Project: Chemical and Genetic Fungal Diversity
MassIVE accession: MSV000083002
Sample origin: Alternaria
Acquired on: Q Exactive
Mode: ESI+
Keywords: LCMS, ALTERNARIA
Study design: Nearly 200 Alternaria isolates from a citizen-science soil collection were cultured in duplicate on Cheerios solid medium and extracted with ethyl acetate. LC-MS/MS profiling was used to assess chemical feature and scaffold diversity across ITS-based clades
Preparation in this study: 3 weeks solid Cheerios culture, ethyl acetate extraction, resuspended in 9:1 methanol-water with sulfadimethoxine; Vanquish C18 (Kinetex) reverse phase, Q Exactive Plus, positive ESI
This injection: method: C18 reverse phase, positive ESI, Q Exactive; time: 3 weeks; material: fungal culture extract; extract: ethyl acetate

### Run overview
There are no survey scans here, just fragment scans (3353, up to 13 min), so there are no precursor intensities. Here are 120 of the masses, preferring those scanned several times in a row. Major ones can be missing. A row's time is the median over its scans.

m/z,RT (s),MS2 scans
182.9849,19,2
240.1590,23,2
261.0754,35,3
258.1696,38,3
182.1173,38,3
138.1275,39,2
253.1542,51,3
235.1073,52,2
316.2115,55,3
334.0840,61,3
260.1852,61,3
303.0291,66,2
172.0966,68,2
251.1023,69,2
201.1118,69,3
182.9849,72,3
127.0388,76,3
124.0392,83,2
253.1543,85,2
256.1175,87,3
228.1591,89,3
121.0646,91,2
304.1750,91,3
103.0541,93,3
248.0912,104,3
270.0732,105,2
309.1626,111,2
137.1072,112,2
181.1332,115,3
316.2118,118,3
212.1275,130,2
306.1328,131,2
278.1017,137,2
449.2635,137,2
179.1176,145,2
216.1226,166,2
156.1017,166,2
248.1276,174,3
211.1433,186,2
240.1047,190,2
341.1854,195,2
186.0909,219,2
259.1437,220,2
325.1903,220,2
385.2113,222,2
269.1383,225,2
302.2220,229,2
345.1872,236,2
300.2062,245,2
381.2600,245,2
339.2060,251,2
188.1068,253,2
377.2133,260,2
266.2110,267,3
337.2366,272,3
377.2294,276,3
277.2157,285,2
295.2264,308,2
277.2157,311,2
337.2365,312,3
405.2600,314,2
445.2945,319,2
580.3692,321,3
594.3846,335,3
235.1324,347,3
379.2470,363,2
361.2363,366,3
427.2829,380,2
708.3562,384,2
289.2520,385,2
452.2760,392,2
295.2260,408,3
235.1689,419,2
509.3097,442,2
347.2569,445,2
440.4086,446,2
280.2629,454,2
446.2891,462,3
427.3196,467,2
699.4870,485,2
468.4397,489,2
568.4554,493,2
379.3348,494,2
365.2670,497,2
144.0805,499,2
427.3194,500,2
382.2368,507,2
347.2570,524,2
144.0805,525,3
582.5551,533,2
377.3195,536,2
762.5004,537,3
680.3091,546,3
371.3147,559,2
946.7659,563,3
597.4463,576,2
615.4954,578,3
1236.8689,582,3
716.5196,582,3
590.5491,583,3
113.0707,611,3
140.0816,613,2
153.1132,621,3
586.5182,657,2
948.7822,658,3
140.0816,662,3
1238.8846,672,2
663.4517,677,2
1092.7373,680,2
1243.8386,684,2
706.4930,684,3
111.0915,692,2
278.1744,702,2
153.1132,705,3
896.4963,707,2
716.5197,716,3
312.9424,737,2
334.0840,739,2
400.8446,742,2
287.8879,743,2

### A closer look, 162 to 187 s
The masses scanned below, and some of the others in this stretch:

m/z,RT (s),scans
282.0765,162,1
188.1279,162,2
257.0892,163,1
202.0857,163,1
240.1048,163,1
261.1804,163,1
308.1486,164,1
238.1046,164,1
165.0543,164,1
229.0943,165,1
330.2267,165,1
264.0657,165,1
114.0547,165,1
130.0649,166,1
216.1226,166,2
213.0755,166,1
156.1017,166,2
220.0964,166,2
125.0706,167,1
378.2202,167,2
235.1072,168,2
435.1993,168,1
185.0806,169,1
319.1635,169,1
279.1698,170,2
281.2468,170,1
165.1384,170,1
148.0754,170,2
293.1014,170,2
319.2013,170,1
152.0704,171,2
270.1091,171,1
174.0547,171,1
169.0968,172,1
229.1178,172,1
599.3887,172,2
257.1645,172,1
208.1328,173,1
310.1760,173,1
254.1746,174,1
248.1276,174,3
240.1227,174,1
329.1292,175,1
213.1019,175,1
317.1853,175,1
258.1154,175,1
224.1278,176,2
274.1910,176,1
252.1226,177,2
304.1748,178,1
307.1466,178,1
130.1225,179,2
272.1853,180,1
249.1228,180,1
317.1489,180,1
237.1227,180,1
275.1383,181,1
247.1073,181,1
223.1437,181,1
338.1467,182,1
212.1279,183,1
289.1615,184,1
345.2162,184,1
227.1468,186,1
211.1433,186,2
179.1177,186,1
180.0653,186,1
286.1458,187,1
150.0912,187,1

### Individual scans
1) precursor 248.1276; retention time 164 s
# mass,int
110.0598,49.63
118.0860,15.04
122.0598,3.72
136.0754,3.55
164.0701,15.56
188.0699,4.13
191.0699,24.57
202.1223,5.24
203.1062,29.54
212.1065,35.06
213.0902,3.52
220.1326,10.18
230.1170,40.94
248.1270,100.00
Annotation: Ion C14H18NO3+, likely [M+H]+ of C14H17NO3; structure open. Estimated probability 0.72.
Annotated peaks: 110.0598 = C6H8NO+; 118.0860 = C5H12NO2+; 122.0598 = C7H8NO+; 136.0754 = C8H10NO+; 164.0701 = C9H10NO2+ loss of C5H8O; 188.0699 = C11H10NO2+ loss of C3H8O; 191.0699 = C11H11O3+ loss of C3H7N; 202.1223 = C13H16NO+ loss of CH2O2; 203.1062 = C13H15O2+ loss of CH3NO; 212.1065 = C14H14NO+ loss of 2 H2O; 213.0902 = C14H13O2+ loss of H2O + NH3; 220.1326 = C13H18NO2+ loss of CO; 230.1170 = C14H16NO2+ loss of H2O; 248.1270 = C14H18NO3+ precursor

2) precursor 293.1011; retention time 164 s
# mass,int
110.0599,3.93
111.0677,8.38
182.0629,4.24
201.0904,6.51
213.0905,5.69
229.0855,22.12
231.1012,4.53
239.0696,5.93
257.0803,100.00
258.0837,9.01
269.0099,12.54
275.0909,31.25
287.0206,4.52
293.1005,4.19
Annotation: Tentative: Altenuene (C15H16O6, [M+H]+), COc1cc(O)c2c(c1)C1=CC(O)C(O)CC1(C)OC2=O, or a close isomer. (Benzopyrans).
Annotated peaks: 201.0904 = C13H13O2+ loss of C2H4O4; 213.0905 = C14H13O2+ loss of CH4O4; 229.0855 = C14H13O3+ loss of CH2O2 + H2O; 231.1012 = C14H15O3+ loss of CH2O3; 239.0696 = C15H11O3+ loss of 3 H2O; 257.0803 = C15H13O4+ loss of 2 H2O; 275.0909 = C15H15O5+ loss of H2O; 293.1005 = C15H17O6+ precursor

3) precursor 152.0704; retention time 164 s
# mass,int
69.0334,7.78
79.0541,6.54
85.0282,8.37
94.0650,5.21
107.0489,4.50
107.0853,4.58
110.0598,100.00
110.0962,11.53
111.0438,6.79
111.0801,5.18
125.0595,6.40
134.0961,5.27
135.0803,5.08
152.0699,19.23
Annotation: Composition C8H10NO2+; not identified further. Estimated probability 1.00.
Annotated peaks: 69.0334 = C4H5O+ loss of C4H5NO; 79.0541 = C6H7+ loss of C2H3NO2; 85.0282 = C4H5O2+ loss of C4H5N; 94.0650 = C6H8N+ loss of C2H2O2; 107.0489 = C7H7O+ loss of CH3NO; 110.0598 = C6H8NO+ loss of C2H2O; 111.0438 = C6H7O2+ loss of C2H3N; 125.0595 = C7H9O2+ loss of HCN; 152.0699 = C8H10NO2+ precursor

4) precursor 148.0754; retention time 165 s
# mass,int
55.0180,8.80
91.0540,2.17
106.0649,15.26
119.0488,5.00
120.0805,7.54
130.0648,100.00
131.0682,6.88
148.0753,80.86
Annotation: Composition C9H10NO+; not identified further. Possibly formed in the source. Estimated probability 1.00.
Annotated peaks: 55.0180 = C3H3O+ loss of C6H7N; 106.0649 = C7H8N+ loss of C2H2O; 119.0488 = C8H7O+ loss of CH3N; 120.0805 = C8H10N+ loss of CO; 130.0648 = C9H8N+ loss of H2O; 148.0753 = C9H10NO+ precursor

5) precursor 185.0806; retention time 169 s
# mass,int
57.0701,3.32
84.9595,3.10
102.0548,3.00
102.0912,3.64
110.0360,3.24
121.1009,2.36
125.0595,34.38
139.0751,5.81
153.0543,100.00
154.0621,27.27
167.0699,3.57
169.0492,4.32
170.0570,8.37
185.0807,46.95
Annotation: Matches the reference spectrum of 3,4,5-Trimethoxyphenol. Formula C9H12O4, ion [M+H]+, structure COc1cc(O)cc(OC)c1OC. Class: Benzenoids > Phenols.
Annotated peaks: 125.0595 = C7H9O2+ loss of C2H4O2; 153.0543 = C8H9O3+ loss of CH4O; 154.0621 = C8H10O3+•; 185.0807 = C9H13O4+ precursor

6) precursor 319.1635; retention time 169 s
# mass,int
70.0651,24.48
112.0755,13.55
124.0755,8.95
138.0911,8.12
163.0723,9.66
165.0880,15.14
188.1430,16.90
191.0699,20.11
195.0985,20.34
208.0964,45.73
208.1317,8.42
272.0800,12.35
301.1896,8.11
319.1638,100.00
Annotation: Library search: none. No formula scored well. Small ions: 138.0911 C8H12NO+, 124.0755 C7H10NO+, 112.0755 C6H10NO+, 70.0651 C4H8N+. Commonly read as 70.0651 (proline immonium), though other structures fit.

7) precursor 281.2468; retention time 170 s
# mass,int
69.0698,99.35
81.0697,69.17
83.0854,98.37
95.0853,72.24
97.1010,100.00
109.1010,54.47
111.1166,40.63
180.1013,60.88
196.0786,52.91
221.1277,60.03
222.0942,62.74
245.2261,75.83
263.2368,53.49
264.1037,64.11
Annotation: Composition C18H33O2+; not identified further. Estimated probability 1.00.
Annotated peaks: 69.0698 = C5H9+; 81.0697 = C6H9+; 83.0854 = C6H11+; 95.0853 = C7H11+; 97.1010 = C7H13+; 109.1010 = C8H13+; 111.1166 = C8H15+; 245.2261 = C18H29+ loss of 2 H2O; 263.2368 = C18H31O+ loss of H2O

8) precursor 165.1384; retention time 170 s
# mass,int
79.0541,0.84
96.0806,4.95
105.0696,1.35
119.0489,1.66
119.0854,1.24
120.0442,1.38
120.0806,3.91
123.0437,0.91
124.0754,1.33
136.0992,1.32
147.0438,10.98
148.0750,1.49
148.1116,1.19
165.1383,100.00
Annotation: Tentative composition C10H17N2+.

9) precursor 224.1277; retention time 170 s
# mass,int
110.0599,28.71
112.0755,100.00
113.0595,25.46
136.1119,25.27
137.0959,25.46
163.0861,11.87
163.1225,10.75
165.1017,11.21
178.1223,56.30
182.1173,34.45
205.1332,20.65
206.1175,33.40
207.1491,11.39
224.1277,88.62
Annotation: Composition C12H18NO3+; not identified further. Estimated probability 1.00.
Annotated peaks: 110.0599 = C6H8NO+; 112.0755 = C6H10NO+; 113.0595 = C6H9O2+; 136.1119 = C9H14N+ loss of C3H4O3; 137.0959 = C9H13O+ loss of C3H5NO2; 178.1223 = C11H16NO+ loss of CH2O2; 182.1173 = C10H16NO2+ loss of C2H2O; 206.1175 = C12H16NO2+ loss of H2O; 224.1277 = C12H18NO3+ precursor

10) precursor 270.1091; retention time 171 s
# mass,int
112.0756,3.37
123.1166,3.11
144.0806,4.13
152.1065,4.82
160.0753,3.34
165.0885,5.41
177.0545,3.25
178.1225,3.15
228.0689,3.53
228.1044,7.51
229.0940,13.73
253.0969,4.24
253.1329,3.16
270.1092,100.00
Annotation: Comes out with scan 1, and together they fit one molecule, C14H17NO3, as [M+H]+ there and [M+Na]+ here. That would make the ion C14H17NNaO3+.
Annotated peaks: 112.0756 = C6H10NO+; 123.1166 = C9H15+; 144.0806 = C10H10N+; 152.1065 = C9H14NO+; 160.0753 = C10H10NO+; 165.0885 = C8H14NaO2+; 177.0545 = C10H9O3+ loss of C4H8NNa; 178.1225 = C11H16NO+ loss of C3HNaO2; 270.1092 = C14H17NNaO3+ precursor

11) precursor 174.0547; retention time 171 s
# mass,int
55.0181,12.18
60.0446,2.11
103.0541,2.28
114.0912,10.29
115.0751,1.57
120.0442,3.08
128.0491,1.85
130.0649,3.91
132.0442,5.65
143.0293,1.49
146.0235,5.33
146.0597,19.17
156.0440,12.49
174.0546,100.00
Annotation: Composition C10H8NO2+; not identified further. Estimated probability 0.99.
Annotated peaks: 55.0181 = C3H3O+; 103.0541 = C8H7+ loss of C2HNO2; 120.0442 = C7H6NO+ loss of C3H2O; 128.0491 = C9H6N+ loss of CH2O2; 130.0649 = C9H8N+ loss of CO2; 132.0442 = C8H6NO+ loss of C2H2O; 146.0597 = C9H8NO+ loss of CO; 156.0440 = C10H6NO+ loss of H2O; 174.0546 = C10H8NO2+ precursor

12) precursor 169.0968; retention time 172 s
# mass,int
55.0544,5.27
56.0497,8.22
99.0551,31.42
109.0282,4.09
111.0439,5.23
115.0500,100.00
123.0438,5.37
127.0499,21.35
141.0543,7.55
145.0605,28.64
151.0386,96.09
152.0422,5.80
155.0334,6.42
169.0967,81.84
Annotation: Ion C8H13N2O2+, likely [M+H]+ of C8H12N2O2; structure open. Estimated probability 0.91.
Annotated peaks: 55.0544 = C4H7+; 56.0497 = C3H6N+; 99.0551 = C4H7N2O+ loss of C4H6O; 109.0282 = C6H5O2+ loss of C2H8N2; 111.0439 = C6H7O2+ loss of C2H6N2; 115.0500 = C4H7N2O2+ loss of C4H6; 123.0438 = C7H7O2+ loss of CH6N2; 127.0499 = C5H7N2O2+ loss of C3H6; 169.0967 = C8H13N2O2+ precursor

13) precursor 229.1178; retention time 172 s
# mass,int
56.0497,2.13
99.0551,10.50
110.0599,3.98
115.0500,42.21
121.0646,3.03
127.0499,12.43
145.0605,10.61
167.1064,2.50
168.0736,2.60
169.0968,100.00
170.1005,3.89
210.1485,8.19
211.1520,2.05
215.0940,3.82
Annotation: Ion C10H17N2O4+, likely [M+H]+ of C10H16N2O4; structure open. Estimated probability 0.98. Likely class: Carboxylic acids and derivatives.
Annotated peaks: 99.0551 = C4H7N2O+; 115.0500 = C4H7N2O2+; 127.0499 = C5H7N2O2+; 145.0605 = C5H9N2O3+ loss of C5H8O; 169.0968 = C8H13N2O2+ loss of C2H4O2

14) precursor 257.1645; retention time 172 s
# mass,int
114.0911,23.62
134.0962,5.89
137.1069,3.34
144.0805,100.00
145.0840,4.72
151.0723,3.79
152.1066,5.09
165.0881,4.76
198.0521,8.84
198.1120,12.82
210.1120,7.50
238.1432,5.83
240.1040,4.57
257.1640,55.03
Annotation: Tentative composition C16H21N2O+. Estimated probability 0.63.
Annotated peaks: 114.0911 = C6H12NO+; 134.0962 = C9H12N+; 144.0805 = C10H10N+; 152.1066 = C9H14NO+; 257.1640 = C16H21N2O+ precursor

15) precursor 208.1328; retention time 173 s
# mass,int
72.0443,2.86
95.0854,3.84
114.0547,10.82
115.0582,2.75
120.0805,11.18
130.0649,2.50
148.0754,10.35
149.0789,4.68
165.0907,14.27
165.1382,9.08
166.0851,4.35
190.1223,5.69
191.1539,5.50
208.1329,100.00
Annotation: Composition C12H18NO2+; not identified further. Estimated probability 0.99.
Annotated peaks: 72.0443 = C3H6NO+; 95.0854 = C7H11+; 114.0547 = C5H8NO2+ loss of C7H10; 120.0805 = C8H10N+ loss of C4H8O2; 130.0649 = C9H8N+; 148.0754 = C9H10NO+ loss of C3H8O; 165.0907 = C10H13O2+ loss of C2H5N; 166.0851 = C9H12NO2+ loss of C3H6; 190.1223 = C12H16NO+ loss of H2O; 208.1329 = C12H18NO2+ precursor

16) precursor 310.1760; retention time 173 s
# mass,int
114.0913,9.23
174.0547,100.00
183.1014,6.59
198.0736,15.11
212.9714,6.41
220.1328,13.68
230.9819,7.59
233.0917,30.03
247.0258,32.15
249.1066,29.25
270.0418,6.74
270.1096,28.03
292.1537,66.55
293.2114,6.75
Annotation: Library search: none. No formula scored well. Small ions: 114.0913 C6H12NO+.

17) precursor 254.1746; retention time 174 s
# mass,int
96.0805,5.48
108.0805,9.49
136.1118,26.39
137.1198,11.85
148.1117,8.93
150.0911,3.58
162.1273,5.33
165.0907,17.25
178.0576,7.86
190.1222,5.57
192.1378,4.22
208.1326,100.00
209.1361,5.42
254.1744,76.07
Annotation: Tentative composition C14H24NO3+. Estimated probability 0.86.
Annotated peaks: 96.0805 = C6H10N+; 108.0805 = C7H10N+; 136.1118 = C9H14N+; 148.1117 = C10H14N+; 162.1273 = C11H16N+ loss of C3H8O3; 165.0907 = C10H13O2+ loss of C4H11NO; 190.1222 = C12H16NO+; 192.1378 = C12H18NO+ loss of C2H6O2; 208.1326 = C12H18NO2+ loss of C2H6O; 254.1744 = C14H24NO3+ precursor

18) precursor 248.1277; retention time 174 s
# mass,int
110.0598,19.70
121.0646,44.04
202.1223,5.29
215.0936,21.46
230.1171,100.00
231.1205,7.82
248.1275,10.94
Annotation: Ion C14H18NO3+, likely [M+H]+ of C14H17NO3; structure open. Estimated probability 0.92.
Annotated peaks: 110.0598 = C6H8NO+; 121.0646 = C8H9O+; 202.1223 = C13H16NO+ loss of CH2O2; 215.0936 = C13H13NO2+•; 230.1171 = C14H16NO2+ loss of H2O; 248.1275 = C14H18NO3+ precursor

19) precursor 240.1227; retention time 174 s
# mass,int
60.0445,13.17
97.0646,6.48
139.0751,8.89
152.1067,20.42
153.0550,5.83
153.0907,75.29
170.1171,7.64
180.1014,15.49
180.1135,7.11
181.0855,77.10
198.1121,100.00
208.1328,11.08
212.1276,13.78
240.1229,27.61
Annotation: Ion C12H18NO4+, likely [M+H]+ of C12H17NO4; structure open. Estimated probability 0.94.
Annotated peaks: 60.0445 = C2H6NO+; 97.0646 = C6H9O+; 139.0751 = C8H11O2+; 152.1067 = C9H14NO+ loss of C3H4O3; 153.0550 = C8H9O3+ loss of C4H9NO; 153.0907 = C9H13O2+ loss of C3H5NO2; 170.1171 = C9H16NO2+ loss of C3H2O2; 180.1014 = C10H14NO2+ loss of C2H4O2; 181.0855 = C10H13O3+ loss of C2H5NO; 198.1121 = C10H16NO3+ loss of C2H2O; 212.1276 = C11H18NO3+ loss of CO; 240.1229 = C12H18NO4+ precursor

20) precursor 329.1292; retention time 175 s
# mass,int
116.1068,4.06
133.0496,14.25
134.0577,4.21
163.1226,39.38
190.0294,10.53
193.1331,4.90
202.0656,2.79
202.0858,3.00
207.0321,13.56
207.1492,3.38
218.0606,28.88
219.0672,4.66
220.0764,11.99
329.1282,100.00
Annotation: Tentative composition C16H22N2NaO2S+. This ion alone may not settle the call. Estimated probability 0.60.
Annotated peaks: 116.1068 = C6H14NO+; 134.0577 = C6H9NNaO+; 163.1226 = C10H15N2+; 190.0294 = C8H9NNaOS+; 193.1331 = C11H17N2O+; 202.0656 = C10H13NNaS+; 207.0321 = C8H10NNaO2S+•; 207.1492 = C12H19N2O+; 218.0606 = C10H13NNaOS+; 220.0764 = C10H15NNaOS+; 329.1282 = C16H22N2NaO2S+ precursor

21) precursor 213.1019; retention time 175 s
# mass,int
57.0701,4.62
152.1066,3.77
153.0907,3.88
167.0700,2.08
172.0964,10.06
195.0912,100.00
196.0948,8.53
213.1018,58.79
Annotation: Ion C13H13N2O+, likely [M+H]+ of C13H12N2O; structure open. Estimated probability 0.98.
Candidates for C13H12N2O [M+H]+, with the chance of each: Cordysinin C, CC(O)c1nccc2c1[nH]c1ccccc12: 16%; 2-(9H-beta-Carbolin-1-yl)ethanol, OCCc1nccc2c1[nH]c1ccccc12: 10%; other: 74%
Annotated peaks: 195.0912 = C13H11N2+ loss of H2O; 213.1018 = C13H13N2O+ precursor

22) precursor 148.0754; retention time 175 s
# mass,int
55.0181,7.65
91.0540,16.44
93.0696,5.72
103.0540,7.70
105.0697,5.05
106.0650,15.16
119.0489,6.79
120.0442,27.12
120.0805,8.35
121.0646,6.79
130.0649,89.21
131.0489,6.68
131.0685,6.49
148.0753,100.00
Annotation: Composition C9H10NO+; not identified further. Possibly formed in the source. Estimated probability 1.00.
Annotated peaks: 55.0181 = C3H3O+ loss of C6H7N; 91.0540 = C7H7+ loss of C2H3NO; 93.0696 = C7H9+ loss of C2HNO; 103.0540 = C8H7+ loss of CH3NO; 105.0697 = C8H9+ loss of HNCO; 106.0650 = C7H8N+ loss of C2H2O; 119.0489 = C8H7O+ loss of CH3N; 120.0442 = C7H6NO+ loss of C2H4; 120.0805 = C8H10N+ loss of CO; 121.0646 = C8H9O+ loss of HCN; 130.0649 = C9H8N+ loss of H2O; 131.0489 = C9H7O+ loss of NH3; 148.0753 = C9H10NO+ precursor

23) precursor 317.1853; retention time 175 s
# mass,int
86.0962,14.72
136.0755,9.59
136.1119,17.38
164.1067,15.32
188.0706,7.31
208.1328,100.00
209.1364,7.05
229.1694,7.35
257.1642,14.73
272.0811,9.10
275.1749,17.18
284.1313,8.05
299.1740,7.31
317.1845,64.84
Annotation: Ion C18H25N2O3+, likely [M+H]+ of C18H24N2O3; structure open. Estimated probability 0.89.
Annotated peaks: 86.0962 = C5H12N+; 136.0755 = C8H10NO+; 136.1119 = C9H14N+; 164.1067 = C10H14NO+; 188.0706 = C11H10NO2+; 208.1328 = C12H18NO2+; 229.1694 = C15H21N2+ loss of C3H4O3; 257.1642 = C16H21N2O+ loss of C2H4O2; 275.1749 = C16H23N2O2+ loss of C2H2O; 299.1740 = C18H23N2O2+ loss of H2O; 317.1845 = C18H25N2O3+ precursor

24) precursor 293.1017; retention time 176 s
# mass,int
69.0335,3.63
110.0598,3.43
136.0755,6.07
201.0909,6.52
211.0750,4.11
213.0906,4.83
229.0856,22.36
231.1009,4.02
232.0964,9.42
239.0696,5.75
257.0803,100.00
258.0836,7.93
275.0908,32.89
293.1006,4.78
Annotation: Formula C15H16O6, ion [M+H]+. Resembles Altenuene (COc1cc(O)c2c(c1)C1=CC(O)C(O)CC1(C)OC2=O) but not peak for peak; possibly an isomer. (Organoheterocyclic compounds > Benzopyrans).
Annotated peaks: 69.0335 = C4H5O+; 201.0909 = C13H13O2+ loss of C2H4O4; 211.0750 = C14H11O2+; 213.0906 = C14H13O2+ loss of CH4O4; 229.0856 = C14H13O3+ loss of CH2O2 + H2O; 231.1009 = C14H15O3+ loss of CH2O3; 239.0696 = C15H11O3+ loss of 3 H2O; 257.0803 = C15H13O4+ loss of 2 H2O; 275.0908 = C15H15O5+ loss of H2O; 293.1006 = C15H17O6+ precursor

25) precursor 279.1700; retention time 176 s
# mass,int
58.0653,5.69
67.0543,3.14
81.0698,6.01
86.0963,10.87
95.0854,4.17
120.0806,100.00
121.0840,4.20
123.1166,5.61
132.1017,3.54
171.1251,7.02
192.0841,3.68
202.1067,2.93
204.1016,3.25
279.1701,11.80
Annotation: Ion C15H23N2O3+, likely [M+H]+ of C15H22N2O3; structure open. Estimated probability 0.98. Likely class: Carboxylic acids and derivatives.
Annotated peaks: 58.0653 = C3H8N+; 81.0698 = C6H9+; 86.0963 = C5H12N+; 95.0854 = C7H11+; 120.0806 = C8H10N+; 123.1166 = C9H15+; 279.1701 = C15H23N2O3+ precursor

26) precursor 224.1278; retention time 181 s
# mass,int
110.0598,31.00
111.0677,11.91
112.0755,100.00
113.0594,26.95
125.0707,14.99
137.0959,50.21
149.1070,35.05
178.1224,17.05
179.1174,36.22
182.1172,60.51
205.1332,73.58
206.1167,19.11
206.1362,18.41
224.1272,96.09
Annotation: Composition C12H18NO3+; not identified further. Estimated probability 1.00.
Annotated peaks: 110.0598 = C6H8NO+; 112.0755 = C6H10NO+; 113.0594 = C6H9O2+; 137.0959 = C9H13O+ loss of C3H5NO2; 178.1224 = C11H16NO+ loss of CH2O2; 182.1172 = C10H16NO2+ loss of C2H2O; 206.1167 = C12H16NO2+ loss of H2O; 224.1272 = C12H18NO3+ precursor

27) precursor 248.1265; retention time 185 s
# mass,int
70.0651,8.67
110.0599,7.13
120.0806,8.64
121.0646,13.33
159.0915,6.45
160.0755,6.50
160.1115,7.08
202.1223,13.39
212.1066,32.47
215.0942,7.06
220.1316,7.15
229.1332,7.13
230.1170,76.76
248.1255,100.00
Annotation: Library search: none. No formula scored well. Losses from the precursor: H2O to 230.1170, 2 H2O to 212.1066, CH2O2 to 202.1223. Small ions: 160.1115 C11H14N+, 121.0646 C8H9O+, 120.0806 C8H10N+, 110.0599 C6H8NO+, 70.0651 C4H8N+.

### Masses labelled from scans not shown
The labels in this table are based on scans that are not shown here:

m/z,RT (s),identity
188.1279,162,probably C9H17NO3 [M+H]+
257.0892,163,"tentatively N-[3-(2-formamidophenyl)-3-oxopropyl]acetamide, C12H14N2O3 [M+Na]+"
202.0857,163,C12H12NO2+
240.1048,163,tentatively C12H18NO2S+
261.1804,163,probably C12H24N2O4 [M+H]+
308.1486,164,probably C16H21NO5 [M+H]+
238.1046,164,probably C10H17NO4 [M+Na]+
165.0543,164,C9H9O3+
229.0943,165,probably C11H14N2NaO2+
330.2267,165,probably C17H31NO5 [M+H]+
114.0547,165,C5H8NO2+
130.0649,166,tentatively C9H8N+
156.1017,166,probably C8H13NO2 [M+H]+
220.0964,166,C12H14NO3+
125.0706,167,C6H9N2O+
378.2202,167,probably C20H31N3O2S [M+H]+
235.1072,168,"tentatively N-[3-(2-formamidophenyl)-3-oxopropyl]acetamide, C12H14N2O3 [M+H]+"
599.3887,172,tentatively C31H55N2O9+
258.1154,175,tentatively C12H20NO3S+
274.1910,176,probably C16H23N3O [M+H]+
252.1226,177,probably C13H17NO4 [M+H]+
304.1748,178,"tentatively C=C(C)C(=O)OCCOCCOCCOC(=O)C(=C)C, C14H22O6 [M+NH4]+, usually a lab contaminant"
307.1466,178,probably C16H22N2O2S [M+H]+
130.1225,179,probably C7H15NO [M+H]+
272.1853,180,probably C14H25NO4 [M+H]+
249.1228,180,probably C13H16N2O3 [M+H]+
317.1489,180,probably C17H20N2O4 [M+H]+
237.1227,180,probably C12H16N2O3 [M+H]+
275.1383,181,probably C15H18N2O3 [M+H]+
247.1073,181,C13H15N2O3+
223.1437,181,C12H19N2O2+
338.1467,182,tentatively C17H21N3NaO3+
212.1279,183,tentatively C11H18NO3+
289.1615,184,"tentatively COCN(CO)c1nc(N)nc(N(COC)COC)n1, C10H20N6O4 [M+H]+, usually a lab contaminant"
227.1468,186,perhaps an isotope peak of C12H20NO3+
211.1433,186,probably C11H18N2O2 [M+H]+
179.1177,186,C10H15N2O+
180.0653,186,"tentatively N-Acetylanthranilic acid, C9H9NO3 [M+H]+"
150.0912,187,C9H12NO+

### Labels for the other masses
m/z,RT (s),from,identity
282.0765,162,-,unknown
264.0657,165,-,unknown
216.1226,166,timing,probably [M+H]+ of the molecule that gives 238.1046 (C10H17NO4)
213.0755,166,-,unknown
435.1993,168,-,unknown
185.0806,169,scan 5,"putatively 3,4,5-Trimethoxyphenol, C9H12O4 [M+H]+"
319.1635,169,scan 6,unknown
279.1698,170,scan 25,probably C15H22N2O3 [M+H]+
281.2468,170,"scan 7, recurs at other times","C18H33O2+ (perhaps background, or a peak's tail)"
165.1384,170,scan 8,tentatively C10H17N2+
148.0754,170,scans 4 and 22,C9H10NO+
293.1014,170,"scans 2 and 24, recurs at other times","tentatively Altenuene or an isomer, C15H16O6 [M+H]+ (perhaps background, or a peak's tail)"
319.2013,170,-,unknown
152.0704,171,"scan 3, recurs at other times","C8H10NO2+ (perhaps background, or a peak's tail)"
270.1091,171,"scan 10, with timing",probably [M+Na]+ of the molecule that gives 248.1276 (C14H17NO3)
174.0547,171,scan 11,C10H8NO2+
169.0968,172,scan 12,probably C8H12N2O2 [M+H]+
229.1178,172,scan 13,probably C10H16N2O4 [M+H]+
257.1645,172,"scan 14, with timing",probably [M+H-NH3]+ of the molecule that gives 274.1910 (C16H23N3O)
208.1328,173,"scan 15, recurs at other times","C12H18NO2+ (perhaps background, or a peak's tail)"
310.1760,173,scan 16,unknown
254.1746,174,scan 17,tentatively C14H24NO3+
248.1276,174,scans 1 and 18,probably C14H17NO3 [M+H]+
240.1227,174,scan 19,probably C12H17NO4 [M+H]+
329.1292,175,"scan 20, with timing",probably [M+Na]+ of the molecule that gives 307.1466 (C16H22N2O2S)
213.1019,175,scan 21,probably C13H12N2O [M+H]+
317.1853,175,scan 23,probably C18H24N2O3 [M+H]+
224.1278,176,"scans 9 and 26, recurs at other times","C12H18NO3+ (perhaps background, or a peak's tail)"
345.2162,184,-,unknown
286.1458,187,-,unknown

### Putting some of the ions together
- At 164 s, 2 masses probably come from one molecule, C10H17NO4: 238.1046 [M+Na]+ and 216.1226 [M+H]+.
- At 174 s, 2 masses probably come from one molecule, C14H17NO3: 248.1276 [M+H]+ and 270.1091 [M+Na]+.
- At 176 s, 2 masses probably come from one molecule, C16H23N3O: 274.1910 [M+H]+ and 257.1645 [M+H-NH3]+.
- At 178 s, 2 masses probably come from one molecule, C16H22N2O2S: 307.1466 [M+H]+ and 329.1292 [M+Na]+.